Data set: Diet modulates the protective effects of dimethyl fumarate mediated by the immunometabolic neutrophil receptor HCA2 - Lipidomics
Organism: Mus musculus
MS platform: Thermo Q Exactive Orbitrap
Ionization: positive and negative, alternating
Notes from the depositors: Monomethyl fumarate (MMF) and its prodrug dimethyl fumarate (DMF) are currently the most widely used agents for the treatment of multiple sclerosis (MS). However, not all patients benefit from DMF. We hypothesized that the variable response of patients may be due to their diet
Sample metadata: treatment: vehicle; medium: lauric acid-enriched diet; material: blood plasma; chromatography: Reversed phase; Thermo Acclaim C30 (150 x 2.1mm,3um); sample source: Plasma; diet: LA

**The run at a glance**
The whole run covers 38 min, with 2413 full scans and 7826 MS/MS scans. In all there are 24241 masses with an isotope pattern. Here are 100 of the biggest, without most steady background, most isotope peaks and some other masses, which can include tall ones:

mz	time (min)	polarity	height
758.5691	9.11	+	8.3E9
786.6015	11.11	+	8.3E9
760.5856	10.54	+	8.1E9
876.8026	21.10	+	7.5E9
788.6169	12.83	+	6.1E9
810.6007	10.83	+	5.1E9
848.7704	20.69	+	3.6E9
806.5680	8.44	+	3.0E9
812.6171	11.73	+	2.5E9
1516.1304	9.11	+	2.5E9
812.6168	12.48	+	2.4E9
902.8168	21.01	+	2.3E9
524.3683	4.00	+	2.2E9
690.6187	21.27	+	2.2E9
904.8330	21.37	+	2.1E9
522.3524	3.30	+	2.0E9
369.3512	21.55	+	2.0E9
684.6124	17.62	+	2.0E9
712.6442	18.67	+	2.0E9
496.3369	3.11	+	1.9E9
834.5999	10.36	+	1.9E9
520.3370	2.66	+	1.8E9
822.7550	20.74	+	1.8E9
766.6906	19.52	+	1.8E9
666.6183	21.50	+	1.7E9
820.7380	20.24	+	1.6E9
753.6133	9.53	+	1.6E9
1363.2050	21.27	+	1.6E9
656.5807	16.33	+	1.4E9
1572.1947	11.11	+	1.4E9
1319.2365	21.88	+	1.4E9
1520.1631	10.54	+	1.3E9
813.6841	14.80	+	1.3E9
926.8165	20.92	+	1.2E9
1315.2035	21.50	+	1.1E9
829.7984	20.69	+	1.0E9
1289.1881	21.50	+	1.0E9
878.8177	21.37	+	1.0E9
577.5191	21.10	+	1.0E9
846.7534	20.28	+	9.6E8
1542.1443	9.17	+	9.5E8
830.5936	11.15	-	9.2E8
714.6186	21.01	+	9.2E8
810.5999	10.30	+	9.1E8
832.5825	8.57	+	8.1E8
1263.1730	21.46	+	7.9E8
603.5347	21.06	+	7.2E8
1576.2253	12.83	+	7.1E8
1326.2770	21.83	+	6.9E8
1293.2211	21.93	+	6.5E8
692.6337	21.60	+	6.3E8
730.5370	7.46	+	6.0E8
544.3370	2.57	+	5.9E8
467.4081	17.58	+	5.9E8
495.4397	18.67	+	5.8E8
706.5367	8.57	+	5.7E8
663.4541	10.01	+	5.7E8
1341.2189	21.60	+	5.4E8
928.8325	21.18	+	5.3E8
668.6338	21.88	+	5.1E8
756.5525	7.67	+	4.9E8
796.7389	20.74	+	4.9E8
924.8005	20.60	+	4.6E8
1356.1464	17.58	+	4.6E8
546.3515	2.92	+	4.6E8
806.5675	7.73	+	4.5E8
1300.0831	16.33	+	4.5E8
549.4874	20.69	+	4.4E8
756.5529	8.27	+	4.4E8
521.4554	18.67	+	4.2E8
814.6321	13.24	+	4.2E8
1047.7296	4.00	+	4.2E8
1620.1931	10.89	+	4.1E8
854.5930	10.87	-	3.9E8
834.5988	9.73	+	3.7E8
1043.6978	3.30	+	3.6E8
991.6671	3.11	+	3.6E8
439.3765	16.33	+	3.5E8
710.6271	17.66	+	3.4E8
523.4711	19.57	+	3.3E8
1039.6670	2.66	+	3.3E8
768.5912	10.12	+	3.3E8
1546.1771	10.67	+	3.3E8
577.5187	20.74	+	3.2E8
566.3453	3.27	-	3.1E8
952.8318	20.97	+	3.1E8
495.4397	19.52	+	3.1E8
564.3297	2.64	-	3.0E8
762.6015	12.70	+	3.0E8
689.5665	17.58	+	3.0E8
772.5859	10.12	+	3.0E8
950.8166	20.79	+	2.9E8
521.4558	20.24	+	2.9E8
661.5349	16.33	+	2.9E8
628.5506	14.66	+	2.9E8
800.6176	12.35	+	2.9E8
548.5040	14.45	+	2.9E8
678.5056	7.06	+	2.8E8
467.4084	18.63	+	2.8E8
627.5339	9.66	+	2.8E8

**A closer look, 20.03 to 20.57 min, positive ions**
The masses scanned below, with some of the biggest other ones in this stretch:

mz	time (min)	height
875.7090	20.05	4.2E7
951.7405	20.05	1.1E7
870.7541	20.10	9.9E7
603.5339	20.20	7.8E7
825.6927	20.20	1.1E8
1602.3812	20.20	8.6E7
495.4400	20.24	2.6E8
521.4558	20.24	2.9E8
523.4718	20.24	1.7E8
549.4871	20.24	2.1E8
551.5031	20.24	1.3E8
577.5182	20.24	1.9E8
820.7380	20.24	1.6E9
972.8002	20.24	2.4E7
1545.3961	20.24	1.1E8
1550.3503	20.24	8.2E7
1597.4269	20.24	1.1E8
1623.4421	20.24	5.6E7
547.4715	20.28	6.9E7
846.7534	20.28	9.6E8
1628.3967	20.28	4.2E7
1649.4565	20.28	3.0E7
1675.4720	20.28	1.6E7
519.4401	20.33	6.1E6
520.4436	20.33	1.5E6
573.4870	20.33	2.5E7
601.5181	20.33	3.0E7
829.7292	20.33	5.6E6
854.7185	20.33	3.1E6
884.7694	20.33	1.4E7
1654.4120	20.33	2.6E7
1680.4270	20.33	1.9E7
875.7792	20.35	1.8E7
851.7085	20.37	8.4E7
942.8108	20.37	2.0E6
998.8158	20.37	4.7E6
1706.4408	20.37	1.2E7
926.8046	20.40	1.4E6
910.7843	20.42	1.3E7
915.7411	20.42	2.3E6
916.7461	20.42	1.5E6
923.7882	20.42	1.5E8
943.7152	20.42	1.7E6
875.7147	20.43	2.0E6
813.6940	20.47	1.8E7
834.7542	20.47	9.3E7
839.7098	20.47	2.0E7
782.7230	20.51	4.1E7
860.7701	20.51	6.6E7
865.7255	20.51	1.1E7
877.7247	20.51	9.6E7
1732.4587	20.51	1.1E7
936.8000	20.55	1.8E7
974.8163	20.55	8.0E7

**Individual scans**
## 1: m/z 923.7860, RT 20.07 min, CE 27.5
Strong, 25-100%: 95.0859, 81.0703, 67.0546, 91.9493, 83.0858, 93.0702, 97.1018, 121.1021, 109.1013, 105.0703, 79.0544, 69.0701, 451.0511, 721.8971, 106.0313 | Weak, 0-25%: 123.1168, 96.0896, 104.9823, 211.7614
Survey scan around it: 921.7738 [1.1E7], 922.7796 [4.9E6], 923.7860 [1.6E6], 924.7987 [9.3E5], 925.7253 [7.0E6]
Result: Ion formula probably C59H104NO6+.

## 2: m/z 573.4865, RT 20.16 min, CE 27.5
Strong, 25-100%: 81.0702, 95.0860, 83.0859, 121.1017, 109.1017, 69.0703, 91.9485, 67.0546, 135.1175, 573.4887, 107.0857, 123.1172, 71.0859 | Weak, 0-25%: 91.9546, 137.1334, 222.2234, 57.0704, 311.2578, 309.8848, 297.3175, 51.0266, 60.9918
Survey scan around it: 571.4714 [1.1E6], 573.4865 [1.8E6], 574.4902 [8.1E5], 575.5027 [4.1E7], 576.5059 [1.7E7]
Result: Level 4: C37H65O4+.
Annotated peaks: 573.4887 C37H65O4+ (precursor) | 311.2578 C19H35O3+ | 297.3175 C20H41O+ | 137.1334 C10H17+ | 135.1175 C10H15+ | 123.1172 C9H15+ | 121.1017 C9H13+ | 109.1017 C8H13+ | 107.0857 C8H11+ | 95.0860 C7H11+ | 83.0859 C6H11+ | 81.0702 C6H9+ | 71.0859 C5H11+ | 69.0703 C5H9+ | 67.0546 C5H7+ | 60.9918 CHO3+ | 57.0704 C4H9+

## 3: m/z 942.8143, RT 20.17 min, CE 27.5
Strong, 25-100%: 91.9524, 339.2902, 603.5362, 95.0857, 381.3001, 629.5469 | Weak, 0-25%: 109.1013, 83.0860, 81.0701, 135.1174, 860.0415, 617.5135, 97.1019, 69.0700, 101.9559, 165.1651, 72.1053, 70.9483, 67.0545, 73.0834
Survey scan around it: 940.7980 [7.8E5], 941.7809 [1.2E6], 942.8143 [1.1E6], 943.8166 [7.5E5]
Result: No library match. No formula scored well. By mass alone: 165.1651 C12H21+, 135.1174 C10H15+, 109.1013 C8H13+, 97.1019 C7H13+, 95.0857 C7H11+, 83.0860 C6H11+, 81.0701 C6H9+, 69.0700 C5H9+, 67.0545 C5H7+.

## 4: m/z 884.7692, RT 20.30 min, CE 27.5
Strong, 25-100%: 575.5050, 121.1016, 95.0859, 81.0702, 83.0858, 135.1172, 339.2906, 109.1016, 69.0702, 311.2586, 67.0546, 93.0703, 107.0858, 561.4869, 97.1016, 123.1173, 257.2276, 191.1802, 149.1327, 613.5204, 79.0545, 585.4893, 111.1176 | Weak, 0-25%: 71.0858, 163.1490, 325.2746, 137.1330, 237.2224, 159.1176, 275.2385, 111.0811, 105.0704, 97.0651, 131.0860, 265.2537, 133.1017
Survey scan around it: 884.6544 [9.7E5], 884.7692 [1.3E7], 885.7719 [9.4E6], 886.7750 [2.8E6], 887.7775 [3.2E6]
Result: [M+NH4]+ of TG 53:5, C56H98O6 (rule-based lipid annotation). Only the total of carbons and double bonds is known.
Annotated peaks: 613.5204 C40H69O4+ | 585.4893 C38H65O4+ | 575.5050 C37H67O4+ | 561.4869 C36H65O4+ | 339.2906 C21H39O3+ | 325.2746 C20H37O3+ | 311.2586 C19H35O3+ | 275.2385 C19H31O+ | 265.2537 C18H33O+ | 257.2276 C19H29+ | 237.2224 C16H29O+ | 191.1802 C14H23+ | 163.1490 C12H19+ | 159.1176 C12H15+ | 149.1327 C11H17+ | 137.1330 C10H17+ | 135.1172 C10H15+ | 133.1017 C10H13+ | 131.0860 C10H11+ | 123.1173 C9H15+ | 121.1016 C9H13+ | 111.1176 C8H15+ | 111.0811 C7H11O+ | 109.1016 C8H13+ | 107.0858 C8H11+ | 105.0704 C8H9+ | 97.1016 C7H13+ | 97.0651 C6H9O+ | 95.0859 C7H11+ | 93.0703 C7H9+ | 83.0858 C6H11+ | 81.0702 C6H9+ | 79.0545 C6H7+ | 71.0858 C5H11+ | 69.0702 C5H9+ | 67.0546 C5H7+

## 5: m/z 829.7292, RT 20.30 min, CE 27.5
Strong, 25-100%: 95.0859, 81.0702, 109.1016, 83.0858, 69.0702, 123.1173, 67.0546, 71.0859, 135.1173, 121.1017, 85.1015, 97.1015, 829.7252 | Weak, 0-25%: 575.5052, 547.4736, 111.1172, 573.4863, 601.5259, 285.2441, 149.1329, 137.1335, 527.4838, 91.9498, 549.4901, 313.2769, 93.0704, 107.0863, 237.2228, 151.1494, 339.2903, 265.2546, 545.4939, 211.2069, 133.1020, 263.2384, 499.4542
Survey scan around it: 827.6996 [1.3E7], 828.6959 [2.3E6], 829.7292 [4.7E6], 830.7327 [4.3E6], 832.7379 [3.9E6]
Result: Ion formula probably C53H97O6+.
Annotated peaks: 829.7252 C53H97O6+ (precursor) | 601.5259 C39H69O4+ | 575.5052 C37H67O4+ | 573.4863 C37H65O4+ | 549.4901 C35H65O4+ | 547.4736 C35H63O4+ | 545.4939 C36H65O3+ | 527.4838 C36H63O2+ | 499.4542 C34H59O2+ | 339.2903 C21H39O3+ | 313.2769 C19H37O3+ | 285.2441 C17H33O3+ | 265.2546 C18H33O+ | 263.2384 C18H31O+ | 237.2228 C16H29O+ | 211.2069 C14H27O+ | 151.1494 C11H19+ | 149.1329 C11H17+ | 137.1335 C10H17+ | 135.1173 C10H15+ | 133.1020 C10H13+ | 123.1173 C9H15+ | 121.1017 C9H13+ | 111.1172 C8H15+ | 109.1016 C8H13+ | 107.0863 C8H11+ | 97.1015 C7H13+ | 95.0859 C7H11+ | 93.0704 C7H9+ | 85.1015 C6H13+ | 83.0858 C6H11+ | 81.0702 C6H9+ | 71.0859 C5H11+ | 69.0702 C5H9+ | 67.0546 C5H7+

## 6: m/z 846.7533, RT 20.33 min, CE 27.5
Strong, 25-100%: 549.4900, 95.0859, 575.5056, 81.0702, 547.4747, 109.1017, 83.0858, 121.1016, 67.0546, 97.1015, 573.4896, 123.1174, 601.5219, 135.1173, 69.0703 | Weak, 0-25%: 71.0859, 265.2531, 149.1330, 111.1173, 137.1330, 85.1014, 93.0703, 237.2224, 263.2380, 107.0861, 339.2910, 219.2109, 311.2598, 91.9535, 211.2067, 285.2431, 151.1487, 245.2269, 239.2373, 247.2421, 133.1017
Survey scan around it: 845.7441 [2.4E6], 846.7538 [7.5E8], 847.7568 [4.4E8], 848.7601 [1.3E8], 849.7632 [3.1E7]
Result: Elutes with scan 5, and together they fit one molecule, C53H96O6, as [M+H]+ there and [M+NH4]+ here. triacylglycerol; TG 50:3; C53H96O6; [M+NH4]+.
Annotated peaks: 601.5219 C39H69O4+ | 575.5056 C37H67O4+ | 573.4896 C37H65O4+ | 549.4900 C35H65O4+ | 547.4747 C35H63O4+ | 339.2910 C21H39O3+ | 311.2598 C19H35O3+ | 285.2431 C17H33O3+ | 265.2531 C18H33O+ | 263.2380 C18H31O+ | 247.2421 C18H31+ | 245.2269 C18H29+ | 239.2373 C16H31O+ | 237.2224 C16H29O+ | 219.2109 C16H27+ | 211.2067 C14H27O+ | 151.1487 C11H19+ | 149.1330 C11H17+ | 137.1330 C10H17+ | 135.1173 C10H15+ | 133.1017 C10H13+ | 123.1174 C9H15+ | 121.1016 C9H13+ | 111.1173 C8H15+ | 109.1017 C8H13+ | 107.0861 C8H11+ | 97.1015 C7H13+ | 95.0859 C7H11+ | 93.0703 C7H9+ | 85.1014 C6H13+ | 83.0858 C6H11+ | 81.0702 C6H9+ | 71.0859 C5H11+ | 69.0703 C5H9+ | 67.0546 C5H7+

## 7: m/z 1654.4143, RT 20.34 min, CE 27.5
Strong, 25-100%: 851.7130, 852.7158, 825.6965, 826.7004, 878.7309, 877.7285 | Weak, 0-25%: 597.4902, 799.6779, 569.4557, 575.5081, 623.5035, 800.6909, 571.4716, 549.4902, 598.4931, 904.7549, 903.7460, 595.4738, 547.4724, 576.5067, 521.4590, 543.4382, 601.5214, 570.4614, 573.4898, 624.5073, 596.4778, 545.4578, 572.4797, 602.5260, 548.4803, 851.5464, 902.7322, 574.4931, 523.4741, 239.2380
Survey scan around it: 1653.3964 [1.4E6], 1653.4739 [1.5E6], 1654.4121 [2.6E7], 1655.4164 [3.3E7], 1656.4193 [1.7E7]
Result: Ion formula probably C106H189O12+. Another ion of the same compound would help confirm this. Some main peaks are unassigned, so the spectrum may be mixed.

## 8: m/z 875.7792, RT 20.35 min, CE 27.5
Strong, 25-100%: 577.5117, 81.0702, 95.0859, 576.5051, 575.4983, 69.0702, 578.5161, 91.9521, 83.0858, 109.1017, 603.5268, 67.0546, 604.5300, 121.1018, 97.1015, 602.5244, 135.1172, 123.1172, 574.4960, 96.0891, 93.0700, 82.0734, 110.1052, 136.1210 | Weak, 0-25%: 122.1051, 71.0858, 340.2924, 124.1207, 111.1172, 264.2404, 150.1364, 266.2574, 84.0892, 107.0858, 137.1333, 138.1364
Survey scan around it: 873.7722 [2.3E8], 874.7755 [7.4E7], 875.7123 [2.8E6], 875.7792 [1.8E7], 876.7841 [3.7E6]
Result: Ion formula probably C54H103N2O6+. Another ion of the same compound would help confirm this.
Annotated peaks: 604.5300 C38H70NO4+ | 578.5161 C36H68NO4+ | 576.5051 C36H66NO4+ | 575.4983 C32H67N2O6+ | 137.1333 C10H17+ | 135.1172 C10H15+ | 123.1172 C9H15+ | 121.1018 C9H13+ | 111.1172 C8H15+ | 109.1017 C8H13+ | 107.0858 C8H11+ | 97.1015 C7H13+ | 95.0859 C7H11+ | 93.0700 C7H9+ | 83.0858 C6H11+ | 81.0702 C6H9+ | 71.0858 C5H11+ | 69.0702 C5H9+ | 67.0546 C5H7+

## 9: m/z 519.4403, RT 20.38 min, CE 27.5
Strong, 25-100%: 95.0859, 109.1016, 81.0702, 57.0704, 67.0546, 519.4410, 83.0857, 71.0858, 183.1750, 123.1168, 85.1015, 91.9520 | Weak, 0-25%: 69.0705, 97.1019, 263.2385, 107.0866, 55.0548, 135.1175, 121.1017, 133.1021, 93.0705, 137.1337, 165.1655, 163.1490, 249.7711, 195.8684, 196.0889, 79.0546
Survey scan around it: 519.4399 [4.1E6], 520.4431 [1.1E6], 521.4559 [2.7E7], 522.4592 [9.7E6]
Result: Ion formula probably C33H59O4+.
Annotated peaks: 519.4410 C33H59O4+ (precursor) | 263.2385 C18H31O+ | 183.1750 C12H23O+ | 165.1655 C12H21+ | 163.1490 C12H19+ | 137.1337 C10H17+ | 135.1175 C10H15+ | 133.1021 C10H13+ | 123.1168 C9H15+ | 121.1017 C9H13+ | 109.1016 C8H13+ | 107.0866 C8H11+ | 97.1019 C7H13+ | 95.0859 C7H11+ | 93.0705 C7H9+ | 85.1015 C6H13+ | 83.0857 C6H11+ | 81.0702 C6H9+ | 79.0546 C6H7+ | 71.0858 C5H11+ | 69.0705 C5H9+ | 67.0546 C5H7+ | 57.0704 C4H9+ | 55.0548 C4H7+

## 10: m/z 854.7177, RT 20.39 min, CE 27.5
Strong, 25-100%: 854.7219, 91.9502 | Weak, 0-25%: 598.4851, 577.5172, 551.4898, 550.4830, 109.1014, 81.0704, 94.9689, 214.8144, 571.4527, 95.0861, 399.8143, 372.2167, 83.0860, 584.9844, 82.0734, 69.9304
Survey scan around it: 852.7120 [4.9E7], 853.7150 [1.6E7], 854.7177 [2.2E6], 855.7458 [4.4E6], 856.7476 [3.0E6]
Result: Ion formula probably C52H97NNaO6+. Another ion of the same compound would help confirm this.

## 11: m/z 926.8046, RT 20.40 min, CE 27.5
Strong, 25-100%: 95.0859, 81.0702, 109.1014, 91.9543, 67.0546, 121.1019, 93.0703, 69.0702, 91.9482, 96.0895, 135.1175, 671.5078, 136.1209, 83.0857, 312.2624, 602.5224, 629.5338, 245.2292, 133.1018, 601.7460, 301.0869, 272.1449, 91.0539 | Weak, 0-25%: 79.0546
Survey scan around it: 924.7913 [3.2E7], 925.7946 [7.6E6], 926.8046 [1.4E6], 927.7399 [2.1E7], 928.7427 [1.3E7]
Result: Ion formula probably C59H106NO6+. The selected precursor is its M+2 isotope peak.

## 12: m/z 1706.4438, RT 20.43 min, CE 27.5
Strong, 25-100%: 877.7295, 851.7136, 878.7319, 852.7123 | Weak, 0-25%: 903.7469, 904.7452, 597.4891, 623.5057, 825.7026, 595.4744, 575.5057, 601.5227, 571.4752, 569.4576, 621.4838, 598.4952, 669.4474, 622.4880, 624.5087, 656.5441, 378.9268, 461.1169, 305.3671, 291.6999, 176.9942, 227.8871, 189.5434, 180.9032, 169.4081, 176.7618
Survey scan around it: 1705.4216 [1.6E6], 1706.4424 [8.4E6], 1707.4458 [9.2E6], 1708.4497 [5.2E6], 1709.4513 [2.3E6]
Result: Composition C110H193O12+; not identified further. Another ion of the same compound would help confirm this. Some main peaks are unassigned, so the spectrum may be mixed.

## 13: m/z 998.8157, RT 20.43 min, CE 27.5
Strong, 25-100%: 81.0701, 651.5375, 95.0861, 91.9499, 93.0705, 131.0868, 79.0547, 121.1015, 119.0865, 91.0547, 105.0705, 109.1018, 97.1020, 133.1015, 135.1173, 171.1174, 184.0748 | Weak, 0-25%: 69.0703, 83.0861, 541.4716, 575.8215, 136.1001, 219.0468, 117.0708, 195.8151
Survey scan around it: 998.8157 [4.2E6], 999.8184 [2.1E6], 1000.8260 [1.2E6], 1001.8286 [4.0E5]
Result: Composition C65H108NO6+; not identified further. Likely class: Glycerolipids.
Annotated peaks: 651.5375 C43H71O4+ | 184.0748 C12H10NO+ | 171.1174 C13H15+ | 135.1173 C10H15+ | 133.1015 C10H13+ | 131.0868 C10H11+ | 121.1015 C9H13+ | 119.0865 C9H11+ | 117.0708 C9H9+ | 109.1018 C8H13+ | 105.0705 C8H9+ | 97.1020 C7H13+ | 95.0861 C7H11+ | 93.0705 C7H9+ | 91.0547 C7H7+ | 83.0861 C6H11+ | 81.0701 C6H9+ | 79.0547 C6H7+ | 69.0703 C5H9+

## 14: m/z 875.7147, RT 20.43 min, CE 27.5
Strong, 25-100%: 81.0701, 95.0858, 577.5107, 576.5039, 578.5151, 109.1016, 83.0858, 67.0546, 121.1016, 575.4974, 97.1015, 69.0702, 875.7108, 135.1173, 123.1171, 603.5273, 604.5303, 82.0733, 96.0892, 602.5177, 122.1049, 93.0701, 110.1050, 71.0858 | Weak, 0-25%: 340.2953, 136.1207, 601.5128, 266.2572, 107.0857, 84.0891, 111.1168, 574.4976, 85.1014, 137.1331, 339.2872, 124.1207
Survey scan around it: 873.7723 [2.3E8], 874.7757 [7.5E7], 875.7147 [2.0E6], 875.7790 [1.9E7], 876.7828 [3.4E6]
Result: Ion formula probably C55H96NaO6+. The spectrum may be mixed.
Annotated peaks: 875.7108 C55H96NaO6+ (precursor) | 339.2872 C19H40NaO3+ | 137.1331 C10H17+ | 135.1173 C10H15+ | 123.1171 C9H15+ | 121.1016 C9H13+ | 111.1168 C8H15+ | 109.1016 C8H13+ | 107.0857 C8H11+ | 97.1015 C7H13+ | 95.0858 C7H11+ | 93.0701 C7H9+ | 85.1014 C6H13+ | 83.0858 C6H11+ | 81.0701 C6H9+ | 71.0858 C5H11+ | 69.0702 C5H9+ | 67.0546 C5H7+

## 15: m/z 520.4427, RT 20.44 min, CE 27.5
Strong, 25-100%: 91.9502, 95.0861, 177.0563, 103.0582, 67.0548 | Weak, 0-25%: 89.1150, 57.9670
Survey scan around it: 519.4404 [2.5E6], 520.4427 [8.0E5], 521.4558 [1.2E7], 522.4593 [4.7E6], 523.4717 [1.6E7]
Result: Ion formula probably C33H59O4+. The selected precursor is its M+1 isotope peak.

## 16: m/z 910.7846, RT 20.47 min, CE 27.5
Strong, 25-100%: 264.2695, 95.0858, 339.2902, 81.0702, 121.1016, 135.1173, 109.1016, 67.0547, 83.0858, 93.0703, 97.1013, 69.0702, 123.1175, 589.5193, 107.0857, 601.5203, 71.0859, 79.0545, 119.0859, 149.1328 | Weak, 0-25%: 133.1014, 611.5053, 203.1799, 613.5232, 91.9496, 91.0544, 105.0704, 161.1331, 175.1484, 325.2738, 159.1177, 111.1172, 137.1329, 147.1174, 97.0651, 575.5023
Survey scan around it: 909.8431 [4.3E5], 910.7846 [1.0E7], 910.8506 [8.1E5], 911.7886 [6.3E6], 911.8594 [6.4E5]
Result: Composition C58H104NO6+; not identified further. Likely class: Glycerolipids.
Annotated peaks: 613.5232 C40H69O4+ | 611.5053 C40H67O4+ | 601.5203 C39H69O4+ | 589.5193 C38H69O4+ | 575.5023 C37H67O4+ | 339.2902 C21H39O3+ | 325.2738 C20H37O3+ | 264.2695 C18H34N+ | 203.1799 C15H23+ | 175.1484 C13H19+ | 161.1331 C12H17+ | 159.1177 C12H15+ | 149.1328 C11H17+ | 147.1174 C11H15+ | 137.1329 C10H17+ | 135.1173 C10H15+ | 133.1014 C10H13+ | 123.1175 C9H15+ | 121.1016 C9H13+ | 119.0859 C9H11+ | 111.1172 C8H15+ | 109.1016 C8H13+ | 107.0857 C8H11+ | 105.0704 C8H9+ | 97.1013 C7H13+ | 97.0651 C6H9O+ | 95.0858 C7H11+ | 93.0703 C7H9+ | 91.0544 C7H7+ | 83.0858 C6H11+ | 81.0702 C6H9+ | 79.0545 C6H7+ | 71.0859 C5H11+ | 69.0702 C5H9+ | 67.0547 C5H7+

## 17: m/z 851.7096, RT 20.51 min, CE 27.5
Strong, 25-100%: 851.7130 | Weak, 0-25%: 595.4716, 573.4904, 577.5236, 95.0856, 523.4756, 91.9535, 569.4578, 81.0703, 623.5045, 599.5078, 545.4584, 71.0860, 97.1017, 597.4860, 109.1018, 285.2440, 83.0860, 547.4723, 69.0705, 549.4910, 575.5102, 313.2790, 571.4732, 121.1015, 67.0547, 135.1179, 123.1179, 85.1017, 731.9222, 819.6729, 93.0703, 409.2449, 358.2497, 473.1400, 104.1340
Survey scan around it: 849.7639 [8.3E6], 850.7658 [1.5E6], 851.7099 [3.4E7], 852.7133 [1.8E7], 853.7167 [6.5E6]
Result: This mass peaks at the same time as that of scan 5, and together they fit one molecule, C53H96O6, as [M+H]+ there and [M+Na]+ here. So this ion is probably C53H96NaO6+.
Annotated peaks: 851.7130 C53H96NaO6+ (precursor) | 623.5045 C39H68NaO4+ | 595.4716 C37H64NaO4+ | 575.5102 C37H67O4+ | 285.2440 C17H33O3+ | 135.1179 C10H15+ | 123.1179 C9H15+ | 121.1015 C9H13+ | 109.1018 C8H13+ | 97.1017 C7H13+ | 95.0856 C7H11+ | 93.0703 C7H9+ | 85.1017 C6H13+ | 83.0860 C6H11+ | 81.0703 C6H9+ | 71.0860 C5H11+ | 69.0705 C5H9+ | 67.0547 C5H7+

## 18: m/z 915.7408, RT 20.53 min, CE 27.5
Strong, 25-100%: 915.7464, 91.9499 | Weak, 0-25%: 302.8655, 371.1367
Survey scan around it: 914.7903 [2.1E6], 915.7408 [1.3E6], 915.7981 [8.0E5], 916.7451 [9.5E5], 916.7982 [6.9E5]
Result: Composition C58H100NaO6+; not identified further. Another ion of the same compound would help confirm this.

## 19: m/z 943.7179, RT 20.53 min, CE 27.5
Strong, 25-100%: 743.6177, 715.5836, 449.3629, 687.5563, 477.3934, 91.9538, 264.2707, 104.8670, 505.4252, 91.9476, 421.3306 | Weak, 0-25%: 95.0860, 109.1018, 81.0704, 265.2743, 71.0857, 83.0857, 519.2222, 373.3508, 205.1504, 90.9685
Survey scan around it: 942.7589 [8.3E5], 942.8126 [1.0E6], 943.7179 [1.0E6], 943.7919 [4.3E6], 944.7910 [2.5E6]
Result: Ion formula probably C59H100KO6+. The spectrum may be mixed.
Annotated peaks: 687.5563 C43H75O6+ | 505.4252 C32H57O4+ | 477.3934 C30H53O4+ | 449.3629 C28H49O4+ | 421.3306 C26H45O4+ | 373.3508 C26H45O+ | 109.1018 C8H13+ | 95.0860 C7H11+ | 83.0857 C6H11+ | 81.0704 C6H9+ | 71.0857 C5H11+

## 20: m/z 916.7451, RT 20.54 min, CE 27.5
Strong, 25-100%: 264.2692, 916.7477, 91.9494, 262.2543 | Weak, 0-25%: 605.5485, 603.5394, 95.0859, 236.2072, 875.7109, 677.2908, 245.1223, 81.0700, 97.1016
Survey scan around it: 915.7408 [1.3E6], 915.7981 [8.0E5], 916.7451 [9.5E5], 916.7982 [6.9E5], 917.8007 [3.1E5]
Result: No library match. No formula scored well. By mass alone: 97.1016 C7H13+, 95.0859 C7H11+, 81.0700 C6H9+.

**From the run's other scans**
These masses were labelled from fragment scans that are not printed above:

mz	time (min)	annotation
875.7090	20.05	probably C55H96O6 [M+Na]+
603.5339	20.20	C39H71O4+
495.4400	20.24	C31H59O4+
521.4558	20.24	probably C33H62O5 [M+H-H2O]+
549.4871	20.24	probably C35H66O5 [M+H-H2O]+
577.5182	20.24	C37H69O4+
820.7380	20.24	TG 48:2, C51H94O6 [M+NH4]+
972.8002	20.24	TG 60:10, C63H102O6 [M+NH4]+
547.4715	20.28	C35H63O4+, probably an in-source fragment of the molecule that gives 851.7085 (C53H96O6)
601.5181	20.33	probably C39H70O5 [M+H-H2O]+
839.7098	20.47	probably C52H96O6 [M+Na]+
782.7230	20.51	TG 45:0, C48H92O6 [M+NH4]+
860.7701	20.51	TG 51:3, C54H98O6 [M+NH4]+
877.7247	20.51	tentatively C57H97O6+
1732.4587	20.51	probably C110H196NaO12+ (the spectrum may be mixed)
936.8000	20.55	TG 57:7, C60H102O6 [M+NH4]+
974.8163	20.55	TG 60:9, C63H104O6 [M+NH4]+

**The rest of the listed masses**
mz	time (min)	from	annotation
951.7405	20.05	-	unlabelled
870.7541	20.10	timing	probably [M+NH4]+ of the molecule that gives 875.7090 (C55H96O6)
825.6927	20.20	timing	probably [M+Na]+ of the molecule that gives 820.7380 (TG 48:2)
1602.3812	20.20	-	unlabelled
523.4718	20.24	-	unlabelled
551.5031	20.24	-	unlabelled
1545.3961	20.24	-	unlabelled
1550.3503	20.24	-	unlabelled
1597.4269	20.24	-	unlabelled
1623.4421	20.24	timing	probably [2M+NH4]+ of the molecule that gives 820.7380 (TG 48:2)
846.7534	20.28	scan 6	TG 50:3, C53H96O6 [M+NH4]+
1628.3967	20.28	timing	probably [2M+Na]+ of the molecule that gives 820.7380 (TG 48:2)
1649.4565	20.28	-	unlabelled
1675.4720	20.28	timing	probably [2M+NH4]+ of the molecule that gives 846.7534 (TG 50:3)
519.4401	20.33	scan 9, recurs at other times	tentatively C33H59O4+ (perhaps background, or a peak's tail)
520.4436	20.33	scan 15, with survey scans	probably an isotope peak of 519.4401
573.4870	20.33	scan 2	C37H65O4+
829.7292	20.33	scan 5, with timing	probably [M+H]+ of the molecule that gives 846.7534 (TG 50:3)
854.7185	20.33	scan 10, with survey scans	probably an isotope peak of 851.7085, and not the ion that its scan alone suggests
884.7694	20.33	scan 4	TG 53:5, C56H98O6 [M+NH4]+
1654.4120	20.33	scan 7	tentatively C106H189O12+ (the spectrum may be mixed)
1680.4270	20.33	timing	probably [2M+Na]+ of the molecule that gives 846.7534 (TG 50:3)
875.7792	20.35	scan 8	tentatively C54H103N2O6+
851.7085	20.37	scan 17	probably C53H96O6 [M+Na]+
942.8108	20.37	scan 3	unlabelled
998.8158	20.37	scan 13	C65H108NO6+
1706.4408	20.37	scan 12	probably C110H193O12+ (the spectrum may be mixed)
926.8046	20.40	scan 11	perhaps an isotope peak of C59H106NO6+
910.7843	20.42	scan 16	C58H104NO6+
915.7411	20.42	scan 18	probably C58H100NaO6+
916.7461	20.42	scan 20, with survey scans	probably an isotope peak of 915.7411
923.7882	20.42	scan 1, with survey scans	probably an isotope peak of 922.7848
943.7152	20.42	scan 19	tentatively C59H100KO6+ (the spectrum may be mixed)
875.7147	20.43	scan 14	tentatively C55H96NaO6+ (the spectrum may be mixed)
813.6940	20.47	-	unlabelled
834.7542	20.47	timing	probably [M+NH4]+ of the molecule that gives 839.7098 (C52H96O6)
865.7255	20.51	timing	probably [M+Na]+ of the molecule that gives 860.7701 (TG 51:3)

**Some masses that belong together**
- At 20.05 min, 2 masses probably come from one molecule, C55H96O6: 875.7090 [M+Na]+ and 870.7541 [M+NH4]+.
- At 20.24 min, 4 masses probably come from one molecule, TG 48:2 (C51H94O6): 820.7380 [M+NH4]+, 825.6927 [M+Na]+, 1628.3967 [2M+Na]+ and 1623.4421 [2M+NH4]+.
- At 20.28 min, 4 masses probably come from one molecule, TG 50:3 (C53H96O6): 846.7534 [M+NH4]+, 829.7292 [M+H]+, 1680.4270 [2M+Na]+ and 1675.4720 [2M+NH4]+.
- At 20.37 min, 2 masses probably come from one molecule, C53H96O6: 851.7085 [M+Na]+ and 547.4715 fragment.
- At 20.47 min, 2 masses probably come from one molecule, C52H96O6: 839.7098 [M+Na]+ and 834.7542 [M+NH4]+.
- At 20.51 min, 2 masses probably come from one molecule, TG 51:3 (C54H98O6): 860.7701 [M+NH4]+ and 865.7255 [M+Na]+.